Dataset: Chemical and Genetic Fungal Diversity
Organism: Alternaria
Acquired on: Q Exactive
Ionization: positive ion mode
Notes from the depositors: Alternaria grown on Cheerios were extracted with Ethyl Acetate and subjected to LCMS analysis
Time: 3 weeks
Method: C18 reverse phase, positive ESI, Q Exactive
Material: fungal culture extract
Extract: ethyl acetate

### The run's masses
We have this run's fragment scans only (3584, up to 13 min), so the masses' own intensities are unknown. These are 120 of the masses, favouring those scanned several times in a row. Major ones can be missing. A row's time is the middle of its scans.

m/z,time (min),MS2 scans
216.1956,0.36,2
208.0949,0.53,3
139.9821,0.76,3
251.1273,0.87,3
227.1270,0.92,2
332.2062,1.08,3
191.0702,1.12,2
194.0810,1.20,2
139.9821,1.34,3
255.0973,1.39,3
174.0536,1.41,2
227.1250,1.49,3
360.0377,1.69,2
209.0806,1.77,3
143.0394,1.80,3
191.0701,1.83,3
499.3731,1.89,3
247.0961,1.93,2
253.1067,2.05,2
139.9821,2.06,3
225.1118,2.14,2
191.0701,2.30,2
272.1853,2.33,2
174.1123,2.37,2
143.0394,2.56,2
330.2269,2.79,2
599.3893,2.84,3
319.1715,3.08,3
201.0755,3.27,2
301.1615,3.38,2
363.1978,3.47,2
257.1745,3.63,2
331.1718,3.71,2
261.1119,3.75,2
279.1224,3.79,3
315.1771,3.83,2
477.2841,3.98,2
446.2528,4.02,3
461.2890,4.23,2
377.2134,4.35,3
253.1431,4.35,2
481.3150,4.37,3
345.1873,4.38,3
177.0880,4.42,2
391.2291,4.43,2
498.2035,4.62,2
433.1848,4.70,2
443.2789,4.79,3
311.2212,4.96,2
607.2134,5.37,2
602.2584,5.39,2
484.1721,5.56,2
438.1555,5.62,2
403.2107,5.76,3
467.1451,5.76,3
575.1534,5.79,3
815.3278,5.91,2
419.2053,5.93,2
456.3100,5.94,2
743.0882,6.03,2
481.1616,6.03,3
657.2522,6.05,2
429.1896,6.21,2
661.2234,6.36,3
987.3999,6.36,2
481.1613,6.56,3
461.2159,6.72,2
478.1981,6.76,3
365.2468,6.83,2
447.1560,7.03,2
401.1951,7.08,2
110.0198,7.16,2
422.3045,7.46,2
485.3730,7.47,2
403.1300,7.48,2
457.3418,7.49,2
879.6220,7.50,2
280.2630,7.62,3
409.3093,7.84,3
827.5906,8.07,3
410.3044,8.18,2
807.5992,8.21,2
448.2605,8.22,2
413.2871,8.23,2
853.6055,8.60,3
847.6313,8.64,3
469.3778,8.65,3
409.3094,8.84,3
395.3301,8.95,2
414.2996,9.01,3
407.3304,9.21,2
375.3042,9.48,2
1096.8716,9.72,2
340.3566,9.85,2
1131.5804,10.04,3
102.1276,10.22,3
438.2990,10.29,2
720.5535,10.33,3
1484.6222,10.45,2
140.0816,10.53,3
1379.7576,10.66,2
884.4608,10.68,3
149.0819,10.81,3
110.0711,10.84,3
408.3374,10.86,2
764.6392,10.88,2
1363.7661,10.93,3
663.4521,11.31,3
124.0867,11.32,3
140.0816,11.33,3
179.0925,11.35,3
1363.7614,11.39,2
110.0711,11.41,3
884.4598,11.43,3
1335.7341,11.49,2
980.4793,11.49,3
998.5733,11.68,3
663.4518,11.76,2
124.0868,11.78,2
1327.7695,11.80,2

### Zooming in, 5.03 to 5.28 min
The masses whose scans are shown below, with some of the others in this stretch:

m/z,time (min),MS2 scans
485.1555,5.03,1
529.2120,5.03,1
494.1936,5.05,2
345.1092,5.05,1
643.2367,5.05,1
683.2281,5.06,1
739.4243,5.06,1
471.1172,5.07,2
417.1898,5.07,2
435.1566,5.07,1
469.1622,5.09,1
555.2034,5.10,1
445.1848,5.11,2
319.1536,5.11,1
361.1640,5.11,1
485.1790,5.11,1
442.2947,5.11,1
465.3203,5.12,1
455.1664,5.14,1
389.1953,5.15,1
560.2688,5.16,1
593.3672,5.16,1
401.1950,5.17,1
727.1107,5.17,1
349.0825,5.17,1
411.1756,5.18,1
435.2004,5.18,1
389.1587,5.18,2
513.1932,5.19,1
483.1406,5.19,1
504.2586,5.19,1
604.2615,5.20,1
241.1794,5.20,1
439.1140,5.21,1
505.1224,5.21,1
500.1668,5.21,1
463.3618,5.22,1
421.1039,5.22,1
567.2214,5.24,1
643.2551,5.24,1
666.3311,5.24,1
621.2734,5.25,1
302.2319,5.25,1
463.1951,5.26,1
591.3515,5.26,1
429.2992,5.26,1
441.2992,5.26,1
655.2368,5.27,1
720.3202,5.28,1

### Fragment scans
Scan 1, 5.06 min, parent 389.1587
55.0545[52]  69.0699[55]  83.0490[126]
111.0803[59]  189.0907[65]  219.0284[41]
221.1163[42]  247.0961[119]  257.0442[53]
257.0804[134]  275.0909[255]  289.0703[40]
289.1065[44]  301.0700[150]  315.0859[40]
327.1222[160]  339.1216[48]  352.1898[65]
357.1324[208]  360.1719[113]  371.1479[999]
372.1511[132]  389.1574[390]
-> The ion is C21H25O7+. Confidence 0.97.
Assigned peaks: 55.0545 C4H7+; 69.0699 C5H9+; 83.0490 C5H7O+; 111.0803 C7H11O+; 189.0907 C12H13O2+; 219.0284 C11H7O5+; 221.1163 C13H17O3+; 247.0961 C14H15O4+; 257.0442 C14H9O5+; 257.0804 C15H13O4+; 275.0909 C15H15O5+; 289.0703 C15H13O6+; 289.1065 C16H17O5+; 301.0700 C16H13O6+; 315.0859 C17H15O6+; 327.1222 C19H19O5+; 339.1216 C20H19O5+; 357.1324 C20H21O6+; 371.1479 C21H23O6+; 389.1574 C21H25O7+ precursor

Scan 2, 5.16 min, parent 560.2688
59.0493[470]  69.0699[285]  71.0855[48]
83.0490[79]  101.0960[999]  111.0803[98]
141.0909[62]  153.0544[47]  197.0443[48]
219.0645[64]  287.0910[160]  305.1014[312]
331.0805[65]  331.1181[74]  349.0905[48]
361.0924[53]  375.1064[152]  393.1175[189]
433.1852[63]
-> C26H42NO12+; most likely C26H38O12 as [M+NH4]+. No structure assigned. Confidence 0.80.
Assigned peaks: 59.0493 C3H7O+; 69.0699 C5H9+; 71.0855 C5H11+; 83.0490 C5H7O+; 101.0960 C6H13O+; 111.0803 C7H11O+; 141.0909 C8H13O2+; 153.0544 C8H9O3+; 197.0443 C9H9O5+; 219.0645 C12H11O4+; 287.0910 C16H15O5+; 305.1014 C16H17O6+; 433.1852 C23H29O8+

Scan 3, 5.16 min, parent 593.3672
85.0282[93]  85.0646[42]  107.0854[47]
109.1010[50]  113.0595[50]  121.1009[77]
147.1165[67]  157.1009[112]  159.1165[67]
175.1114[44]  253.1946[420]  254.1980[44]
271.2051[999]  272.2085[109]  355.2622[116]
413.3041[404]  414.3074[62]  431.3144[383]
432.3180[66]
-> Tentatively CC1C2C(CC3C4CC=C5CC(O)CCC5(C)C4CCC32C)OC12CCC(C)(COC1OC(CO)C(O)C(O)C1O)O2 or a related isomer (C33H52O9, [M+H]+). Confidence 0.50. Class: Steroids and steroid derivatives.
Assigned peaks: 85.0282 C4H5O2+; 85.0646 C5H9O+; 107.0854 C8H11+; 109.1010 C8H13+; 113.0595 C6H9O2+; 121.1009 C9H13+; 147.1165 C11H15+; 157.1009 C12H13+; 159.1165 C12H15+; 175.1114 C12H15O+; 253.1946 C19H25+; 271.2051 C19H27O+; 355.2622 C24H35O2+; 413.3041 C27H41O3+; 431.3144 C27H43O4+

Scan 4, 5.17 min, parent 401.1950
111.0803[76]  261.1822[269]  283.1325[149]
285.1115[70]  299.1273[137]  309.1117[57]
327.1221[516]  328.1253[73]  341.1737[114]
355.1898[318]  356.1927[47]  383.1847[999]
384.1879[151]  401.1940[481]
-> The ion is C23H29O6+. Confidence 1.00.
Assigned peaks: 111.0803 C7H11O+; 283.1325 C18H19O3+; 285.1115 C17H17O4+; 299.1273 C18H19O4+; 327.1221 C19H19O5+; 341.1737 C21H25O4+; 355.1898 C22H27O4+; 383.1847 C23H27O5+; 401.1940 C23H29O6+ precursor

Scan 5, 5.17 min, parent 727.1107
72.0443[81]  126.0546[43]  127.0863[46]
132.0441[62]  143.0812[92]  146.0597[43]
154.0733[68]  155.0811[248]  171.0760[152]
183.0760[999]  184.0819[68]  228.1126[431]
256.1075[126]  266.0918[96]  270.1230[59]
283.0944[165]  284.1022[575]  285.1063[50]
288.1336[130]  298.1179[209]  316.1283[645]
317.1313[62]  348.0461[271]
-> By mass alone: 171.0760 C7H11N2O3+, 155.0811 C7H11N2O2+, 143.0812 C6H11N2O2+, 72.0443 C3H6NO+. No confident formula. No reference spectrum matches.

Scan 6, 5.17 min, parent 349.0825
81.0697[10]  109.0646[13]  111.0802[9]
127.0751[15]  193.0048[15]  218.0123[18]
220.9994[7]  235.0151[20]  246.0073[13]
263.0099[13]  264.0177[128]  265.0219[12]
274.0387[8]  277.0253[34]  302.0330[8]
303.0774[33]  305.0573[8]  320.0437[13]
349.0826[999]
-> Neutral losses: CH2O2 to 303.0774. Candidate ion formulas, none certain: C17H18O6P+, score 0.78; C18H18ClO5+, score 0.12. If right, neutral C17H17O6P, [M+H]+. If C17H18O6P+: fragment formulas: 305.0573 C15H14O5P+, 303.0774 C16H16O4P+, 277.0253 C13H10O5P+, 263.0099 C12H8O5P+, 235.0151 C11H8O4P+, 220.9994 C10H6O4P+, 193.0048 C9H6O3P+, 127.0751 C7H11O2+, 111.0802 C7H11O+, 109.0646 C7H9O+, 81.0697 C6H9+. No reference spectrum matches.

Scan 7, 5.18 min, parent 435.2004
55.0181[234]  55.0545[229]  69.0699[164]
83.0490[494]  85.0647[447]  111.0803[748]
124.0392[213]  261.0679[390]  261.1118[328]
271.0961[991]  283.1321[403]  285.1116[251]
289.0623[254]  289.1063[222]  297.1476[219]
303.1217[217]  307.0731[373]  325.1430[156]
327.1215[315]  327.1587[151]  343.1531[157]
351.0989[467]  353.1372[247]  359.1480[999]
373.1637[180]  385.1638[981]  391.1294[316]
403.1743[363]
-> Best ion formula, uncertain: C23H31O8+. Confidence 0.86.
Assigned peaks: 55.0181 C3H3O+; 55.0545 C4H7+; 69.0699 C5H9+; 83.0490 C5H7O+; 85.0647 C5H9O+; 111.0803 C7H11O+; 261.1118 C15H17O4+; 271.0961 C16H15O4+; 283.1321 C18H19O3+; 285.1116 C17H17O4+; 289.1063 C16H17O5+; 297.1476 C19H21O3+; 303.1217 C17H19O5+; 325.1430 C20H21O4+; 327.1587 C20H23O4+; 343.1531 C20H23O5+; 353.1372 C21H21O5+; 359.1480 C20H23O6+; 373.1637 C21H25O6+; 385.1638 C22H25O6+; 403.1743 C22H27O7+

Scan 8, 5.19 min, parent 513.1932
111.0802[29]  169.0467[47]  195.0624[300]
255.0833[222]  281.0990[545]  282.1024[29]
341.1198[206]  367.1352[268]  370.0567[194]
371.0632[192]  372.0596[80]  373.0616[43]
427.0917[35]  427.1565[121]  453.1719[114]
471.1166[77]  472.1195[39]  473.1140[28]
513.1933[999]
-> C22H34NaO12+; most likely C22H34O12 as [M+Na]+. No structure assigned. Confidence 0.99. Class: Carboxylic acids and derivatives.
Assigned peaks: 111.0802 C7H11O+; 169.0467 C6H10NaO4+; 195.0624 C8H12NaO4+; 255.0833 C10H16NaO6+; 281.0990 C12H18NaO6+; 341.1198 C14H22NaO8+; 367.1352 C16H24NaO8+; 427.1565 C18H28NaO10+; 453.1719 C20H30NaO10+; 513.1933 C22H34NaO12+ precursor
Structure candidates for C22H34O12 [M+Na]+, most likely first: CC(=O)OC(C)CC(=O)OC(C)CC(=O)OC(C)CC(=O)OC(C)CC(=O)OC(C)CC(=O)O (in silico) (12%); other (88%)

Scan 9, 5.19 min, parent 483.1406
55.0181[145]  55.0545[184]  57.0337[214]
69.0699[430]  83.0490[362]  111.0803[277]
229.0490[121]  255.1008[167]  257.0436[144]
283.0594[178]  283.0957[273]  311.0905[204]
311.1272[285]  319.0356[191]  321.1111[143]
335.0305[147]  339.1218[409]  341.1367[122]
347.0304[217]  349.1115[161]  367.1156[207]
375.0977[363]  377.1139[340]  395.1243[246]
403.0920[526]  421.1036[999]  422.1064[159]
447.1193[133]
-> C24H28KO8+; most likely C24H28O8 as [M+K]+. No structure assigned. This ion alone may not settle the call. Confidence 0.79.
Assigned peaks: 55.0181 C3H3O+; 55.0545 C4H7+; 57.0337 C3H5O+; 69.0699 C5H9+; 83.0490 C5H7O+; 111.0803 C7H11O+; 229.0490 C13H9O4+; 255.1008 C16H15O3+; 257.0436 C14H9O5+; 283.0594 C16H11O5+; 283.0957 C17H15O4+; 311.0905 C18H15O5+; 311.1272 C19H19O4+; 319.0356 C17H12KO4+; 321.1111 C20H17O4+; 335.0305 C17H12KO5+; 339.1218 C20H19O5+; 375.0977 C21H20KO4+; 377.1139 C21H22KO4+; 395.1243 C21H24KO5+; 403.0920 C22H20KO5+; 421.1036 C22H22KO6+; 447.1193 C24H24KO6+

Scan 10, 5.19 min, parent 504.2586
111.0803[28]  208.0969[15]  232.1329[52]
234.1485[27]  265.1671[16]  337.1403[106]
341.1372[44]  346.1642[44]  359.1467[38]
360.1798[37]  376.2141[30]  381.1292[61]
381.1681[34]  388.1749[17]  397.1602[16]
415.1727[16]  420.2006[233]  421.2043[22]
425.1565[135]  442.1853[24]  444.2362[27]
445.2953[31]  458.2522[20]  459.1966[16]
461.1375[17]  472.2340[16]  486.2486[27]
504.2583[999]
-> Neutral losses: H2O to 486.2486, C2H4O2 to 444.2362. By mass alone: 111.0803 C7H11O+. No confident formula. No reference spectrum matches.

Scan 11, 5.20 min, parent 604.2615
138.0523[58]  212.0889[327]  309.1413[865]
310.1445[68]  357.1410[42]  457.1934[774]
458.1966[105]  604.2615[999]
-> C31H39N3NaO8+; most likely C31H39N3O8 as [M+Na]+. No structure assigned. Confidence 0.78.
Assigned peaks: 138.0523 C5H9NNaO2+; 212.0889 C8H15NNaO4+; 309.1413 C13H22N2NaO5+; 357.1410 C17H22N2NaO5+; 457.1934 C22H30N2NaO7+; 604.2615 C31H39N3NaO8+ precursor

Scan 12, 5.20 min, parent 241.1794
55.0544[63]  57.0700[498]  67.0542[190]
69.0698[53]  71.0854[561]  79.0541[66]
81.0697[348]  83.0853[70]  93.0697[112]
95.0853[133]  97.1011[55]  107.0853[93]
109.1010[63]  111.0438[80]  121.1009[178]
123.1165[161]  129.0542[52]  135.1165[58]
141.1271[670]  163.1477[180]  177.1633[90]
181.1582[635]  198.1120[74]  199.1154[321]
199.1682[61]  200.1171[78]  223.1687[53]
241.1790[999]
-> The ion is C14H25O3+. Confidence 1.00.
Assigned peaks: 55.0544 C4H7+; 57.0700 C4H9+; 67.0542 C5H7+; 69.0698 C5H9+; 71.0854 C5H11+; 79.0541 C6H7+; 81.0697 C6H9+; 83.0853 C6H11+; 93.0697 C7H9+; 95.0853 C7H11+; 97.1011 C7H13+; 107.0853 C8H11+; 109.1010 C8H13+; 111.0438 C6H7O2+; 121.1009 C9H13+; 123.1165 C9H15+; 129.0542 C6H9O3+; 135.1165 C10H15+; 141.1271 C9H17O+; 163.1477 C12H19+; 177.1633 C13H21+; 181.1582 C12H21O+; 199.1682 C12H23O2+; 223.1687 C14H23O2+; 241.1790 C14H25O3+ precursor

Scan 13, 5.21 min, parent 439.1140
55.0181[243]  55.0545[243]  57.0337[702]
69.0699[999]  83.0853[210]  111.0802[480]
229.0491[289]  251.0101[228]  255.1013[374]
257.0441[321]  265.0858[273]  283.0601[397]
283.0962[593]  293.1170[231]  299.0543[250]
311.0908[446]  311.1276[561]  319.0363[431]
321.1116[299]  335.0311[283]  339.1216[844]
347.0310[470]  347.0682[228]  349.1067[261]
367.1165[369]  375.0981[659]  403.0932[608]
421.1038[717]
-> C21H24ClO8+; most likely C21H23ClO8 as [M+H]+. No structure assigned. Confidence 0.92.
Assigned peaks: 55.0181 C3H3O+; 55.0545 C4H7+; 57.0337 C3H5O+; 69.0699 C5H9+; 83.0853 C6H11+; 111.0802 C7H11O+; 229.0491 C13H9O4+; 251.0101 C12H8ClO4+; 255.1013 C16H15O3+; 257.0441 C14H9O5+; 283.0962 C17H15O4+; 293.1170 C19H17O3+; 311.0908 C18H15O5+; 311.1276 C19H19O4+; 319.0363 C16H12ClO5+; 321.1116 C20H17O4+; 335.0311 C16H12ClO6+; 339.1216 C20H19O5+; 347.0682 C18H16ClO5+; 349.1067 C21H17O5+; 375.0981 C20H20ClO5+; 403.0932 C21H20ClO6+; 421.1038 C21H22ClO7+

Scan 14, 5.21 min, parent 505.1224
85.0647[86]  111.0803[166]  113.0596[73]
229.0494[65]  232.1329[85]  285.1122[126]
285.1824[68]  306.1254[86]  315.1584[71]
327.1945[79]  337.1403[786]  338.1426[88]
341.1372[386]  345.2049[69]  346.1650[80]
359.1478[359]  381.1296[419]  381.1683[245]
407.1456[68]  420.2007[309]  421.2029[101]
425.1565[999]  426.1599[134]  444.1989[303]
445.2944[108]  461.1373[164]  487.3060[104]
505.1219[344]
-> Neutral losses: HPO3 to 425.1565. By mass alone: 113.0596 C6H9O2+, 111.0803 C7H11O+, 85.0647 C5H9O+. No confident formula. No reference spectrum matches.

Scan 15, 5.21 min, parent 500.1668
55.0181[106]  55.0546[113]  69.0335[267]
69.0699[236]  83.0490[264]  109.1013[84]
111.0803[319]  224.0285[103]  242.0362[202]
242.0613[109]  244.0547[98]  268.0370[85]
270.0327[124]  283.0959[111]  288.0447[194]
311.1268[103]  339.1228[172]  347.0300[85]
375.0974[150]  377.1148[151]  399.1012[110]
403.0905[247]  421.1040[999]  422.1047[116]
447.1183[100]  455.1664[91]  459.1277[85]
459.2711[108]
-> By mass alone: 111.0803 C7H11O+, 109.1013 C8H13+, 83.0490 C5H7O+, 69.0699 C5H9+, 69.0335 C4H5O+, 55.0546 C4H7+, 55.0181 C3H3O+. No confident formula. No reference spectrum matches.

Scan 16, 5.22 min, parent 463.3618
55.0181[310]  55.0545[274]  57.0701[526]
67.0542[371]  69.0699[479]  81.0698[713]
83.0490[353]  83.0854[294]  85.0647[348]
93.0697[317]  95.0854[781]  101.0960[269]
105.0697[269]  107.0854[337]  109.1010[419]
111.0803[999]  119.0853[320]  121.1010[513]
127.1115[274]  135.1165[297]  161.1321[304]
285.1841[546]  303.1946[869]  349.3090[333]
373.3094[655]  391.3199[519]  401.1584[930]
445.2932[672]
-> C25H51O7+; most likely C25H50O7 as [M+H]+. No structure assigned. Confidence 0.79.
Assigned peaks: 55.0181 C3H3O+; 55.0545 C4H7+; 57.0701 C4H9+; 67.0542 C5H7+; 69.0699 C5H9+; 81.0698 C6H9+; 83.0490 C5H7O+; 83.0854 C6H11+; 85.0647 C5H9O+; 93.0697 C7H9+; 95.0854 C7H11+; 101.0960 C6H13O+; 105.0697 C8H9+; 107.0854 C8H11+; 109.1010 C8H13+; 111.0803 C7H11O+; 119.0853 C9H11+; 121.1010 C9H13+; 127.1115 C8H15O+; 135.1165 C10H15+; 161.1321 C12H17+; 349.3090 C23H41O2+; 373.3094 C25H41O2+; 391.3199 C25H43O3+

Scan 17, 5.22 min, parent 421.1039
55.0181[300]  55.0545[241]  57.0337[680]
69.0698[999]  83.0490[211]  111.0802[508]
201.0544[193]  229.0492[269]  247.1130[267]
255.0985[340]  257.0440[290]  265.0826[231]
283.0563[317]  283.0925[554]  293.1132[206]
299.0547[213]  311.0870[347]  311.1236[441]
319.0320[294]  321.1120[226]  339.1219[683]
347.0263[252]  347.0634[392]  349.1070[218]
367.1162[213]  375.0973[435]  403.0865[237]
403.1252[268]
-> Appears at about the same time as scan 13, and the two masses fit one molecule, C21H23ClO8, as [M+H]+ there and [M+H-H2O]+ here. Going by this scan only: By mass alone: 111.0802 C7H11O+, 83.0490 C5H7O+, 69.0698 C5H9+, 57.0337 C3H5O+, 55.0545 C4H7+, 55.0181 C3H3O+. No confident formula. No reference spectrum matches.

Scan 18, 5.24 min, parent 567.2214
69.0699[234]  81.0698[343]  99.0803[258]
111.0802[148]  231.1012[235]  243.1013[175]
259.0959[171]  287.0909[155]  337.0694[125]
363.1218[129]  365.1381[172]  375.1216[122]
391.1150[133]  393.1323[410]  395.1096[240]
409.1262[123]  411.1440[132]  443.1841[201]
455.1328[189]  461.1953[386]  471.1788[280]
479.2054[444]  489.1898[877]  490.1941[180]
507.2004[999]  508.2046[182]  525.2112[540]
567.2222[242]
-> The ion is C31H35O10+. Confidence 0.95.
Assigned peaks: 69.0699 C5H9+; 81.0698 C6H9+; 99.0803 C6H11O+; 111.0802 C7H11O+; 231.1012 C14H15O3+; 243.1013 C15H15O3+; 259.0959 C15H15O4+; 287.0909 C16H15O5+; 337.0694 C19H13O6+; 363.1218 C22H19O5+; 365.1381 C22H21O5+; 375.1216 C23H19O5+; 393.1323 C23H21O6+; 409.1262 C23H21O7+; 411.1440 C23H23O7+; 443.1841 C28H27O5+; 455.1328 C24H23O9+; 461.1953 C28H29O6+; 471.1788 C29H27O6+; 479.2054 C28H31O7+; 489.1898 C29H29O7+; 507.2004 C29H31O8+; 525.2112 C29H33O9+; 567.2222 C31H35O10+ precursor

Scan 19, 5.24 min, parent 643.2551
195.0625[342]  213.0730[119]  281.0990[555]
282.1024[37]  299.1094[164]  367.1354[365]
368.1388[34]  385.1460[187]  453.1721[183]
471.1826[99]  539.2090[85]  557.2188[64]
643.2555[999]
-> Likely CC(O)CC(=O)OC(C)CC(=O)OC(C)CC(=O)OC(C)CC(=O)OC(C)CC(=O)OC(C)CC(=O)OC(C)CC(=O)O (C28H44O15, [M+Na]+). Confidence 0.80. Class: Carboxylic acids and derivatives.
Assigned peaks: 195.0625 C8H12NaO4+; 213.0730 C8H14NaO5+; 281.0990 C12H18NaO6+; 299.1094 C12H20NaO7+; 367.1354 C16H24NaO8+; 385.1460 C16H26NaO9+; 453.1721 C20H30NaO10+; 471.1826 C20H32NaO11+; 539.2090 C24H36NaO12+; 557.2188 C24H38NaO13+; 643.2555 C28H44NaO15+ precursor
Structure candidates for C28H44O15 [M+Na]+, most likely first: CC(O)CC(=O)OC(C)CC(=O)OC(C)CC(=O)OC(C)CC(=O)OC(C)CC(=O)OC(C)CC(=O)OC(C)CC(=O)O (80%); other (20%)

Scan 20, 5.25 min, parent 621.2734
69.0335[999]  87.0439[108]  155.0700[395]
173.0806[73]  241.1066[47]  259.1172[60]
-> Appears at about the same time as scan 19, and together they fit one molecule, C28H44O15, as [M+Na]+ there and [M+H]+ here. Likely CC(O)CC(=O)OC(C)CC(=O)OC(C)CC(=O)OC(C)CC(=O)OC(C)CC(=O)OC(C)CC(=O)OC(C)CC(=O)O (C28H44O15, [M+H]+). Confidence 0.75. Class: Carboxylic acids and derivatives.
Assigned peaks: 69.0335 C4H5O+; 87.0439 C4H7O2+; 155.0700 C8H11O3+; 173.0806 C8H13O4+; 241.1066 C12H17O5+; 259.1172 C12H19O6+
Structure candidates for C28H44O15 [M+H]+, most likely first: CC(O)CC(=O)OC(C)CC(=O)OC(C)CC(=O)OC(C)CC(=O)OC(C)CC(=O)OC(C)CC(=O)OC(C)CC(=O)O (75%); other (25%)

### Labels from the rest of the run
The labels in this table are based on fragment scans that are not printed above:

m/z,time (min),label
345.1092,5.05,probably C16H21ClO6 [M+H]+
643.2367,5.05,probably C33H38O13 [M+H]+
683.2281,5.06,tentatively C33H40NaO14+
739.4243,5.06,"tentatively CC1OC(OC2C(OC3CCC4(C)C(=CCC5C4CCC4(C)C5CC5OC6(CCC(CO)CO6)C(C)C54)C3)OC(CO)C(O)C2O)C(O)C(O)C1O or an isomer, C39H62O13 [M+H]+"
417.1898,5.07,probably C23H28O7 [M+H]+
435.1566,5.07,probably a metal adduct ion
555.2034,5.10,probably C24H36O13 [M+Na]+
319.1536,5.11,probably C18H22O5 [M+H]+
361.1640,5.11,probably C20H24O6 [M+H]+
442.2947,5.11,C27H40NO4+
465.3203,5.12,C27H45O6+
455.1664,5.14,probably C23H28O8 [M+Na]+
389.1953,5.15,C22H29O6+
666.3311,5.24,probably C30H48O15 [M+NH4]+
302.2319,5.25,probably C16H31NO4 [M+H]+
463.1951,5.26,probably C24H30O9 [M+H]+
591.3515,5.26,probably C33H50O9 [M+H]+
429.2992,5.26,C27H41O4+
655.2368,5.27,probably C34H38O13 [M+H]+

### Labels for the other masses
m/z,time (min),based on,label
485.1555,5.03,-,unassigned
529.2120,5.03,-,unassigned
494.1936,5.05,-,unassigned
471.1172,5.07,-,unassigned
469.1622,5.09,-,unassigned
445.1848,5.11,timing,probably [M+H]+ of the molecule that gives 483.1406 (C24H28O8)
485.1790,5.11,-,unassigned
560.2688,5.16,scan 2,probably C26H38O12 [M+NH4]+
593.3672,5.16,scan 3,"tentatively CC1C2C(CC3C4CC=C5CC(O)CCC5(C)C4CCC32C)OC12CCC(C)(COC1OC(CO)C(O)C(O)C1O)O2 or an isomer, C33H52O9 [M+H]+"
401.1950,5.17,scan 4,C23H29O6+
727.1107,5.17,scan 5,unassigned
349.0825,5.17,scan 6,unassigned
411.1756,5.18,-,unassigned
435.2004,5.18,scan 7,tentatively C23H31O8+
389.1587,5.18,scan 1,C21H25O7+
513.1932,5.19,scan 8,probably C22H34O12 [M+Na]+
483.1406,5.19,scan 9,probably C24H28O8 [M+K]+
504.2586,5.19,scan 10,unassigned
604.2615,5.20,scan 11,probably C31H39N3O8 [M+Na]+
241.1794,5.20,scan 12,C14H25O3+
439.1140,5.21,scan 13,probably C21H23ClO8 [M+H]+
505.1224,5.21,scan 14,unassigned
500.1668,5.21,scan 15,unassigned
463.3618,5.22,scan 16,probably C25H50O7 [M+H]+
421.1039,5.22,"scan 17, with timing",probably [M+H-H2O]+ of the molecule that gives 439.1140 (C21H23ClO8)
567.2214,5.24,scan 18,C31H35O10+
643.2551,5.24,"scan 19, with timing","probably [M+Na]+ of the molecule that gives 621.2734 (C28H44O15), usually a lab contaminant"
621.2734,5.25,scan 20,"likely CC(O)CC(=O)OC(C)CC(=O)OC(C)CC(=O)OC(C)CC(=O)OC(C)CC(=O)OC(C)CC(=O)OC(C)CC(=O)O, C28H44O15 [M+H]+, usually a lab contaminant"
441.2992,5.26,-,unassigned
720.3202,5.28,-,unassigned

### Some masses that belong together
- At 5.19 min, 2 masses probably come from one molecule, C24H28O8: 483.1406 [M+K]+ and 445.1848 [M+H]+.
- At 5.21 min, 2 masses probably come from one molecule, C21H23ClO8: 439.1140 [M+H]+ and 421.1039 [M+H-H2O]+.
- At 5.25 min, 2 masses probably come from one molecule, likely CC(O)CC(=O)OC(C)CC(=O)OC(C)CC(=O)OC(C)CC(=O)OC(C)CC(=O)OC(C)CC(=O)OC(C)CC(=O)O (C28H44O15), usually a lab contaminant: 621.2734 [M+H]+ and 643.2551 [M+Na]+.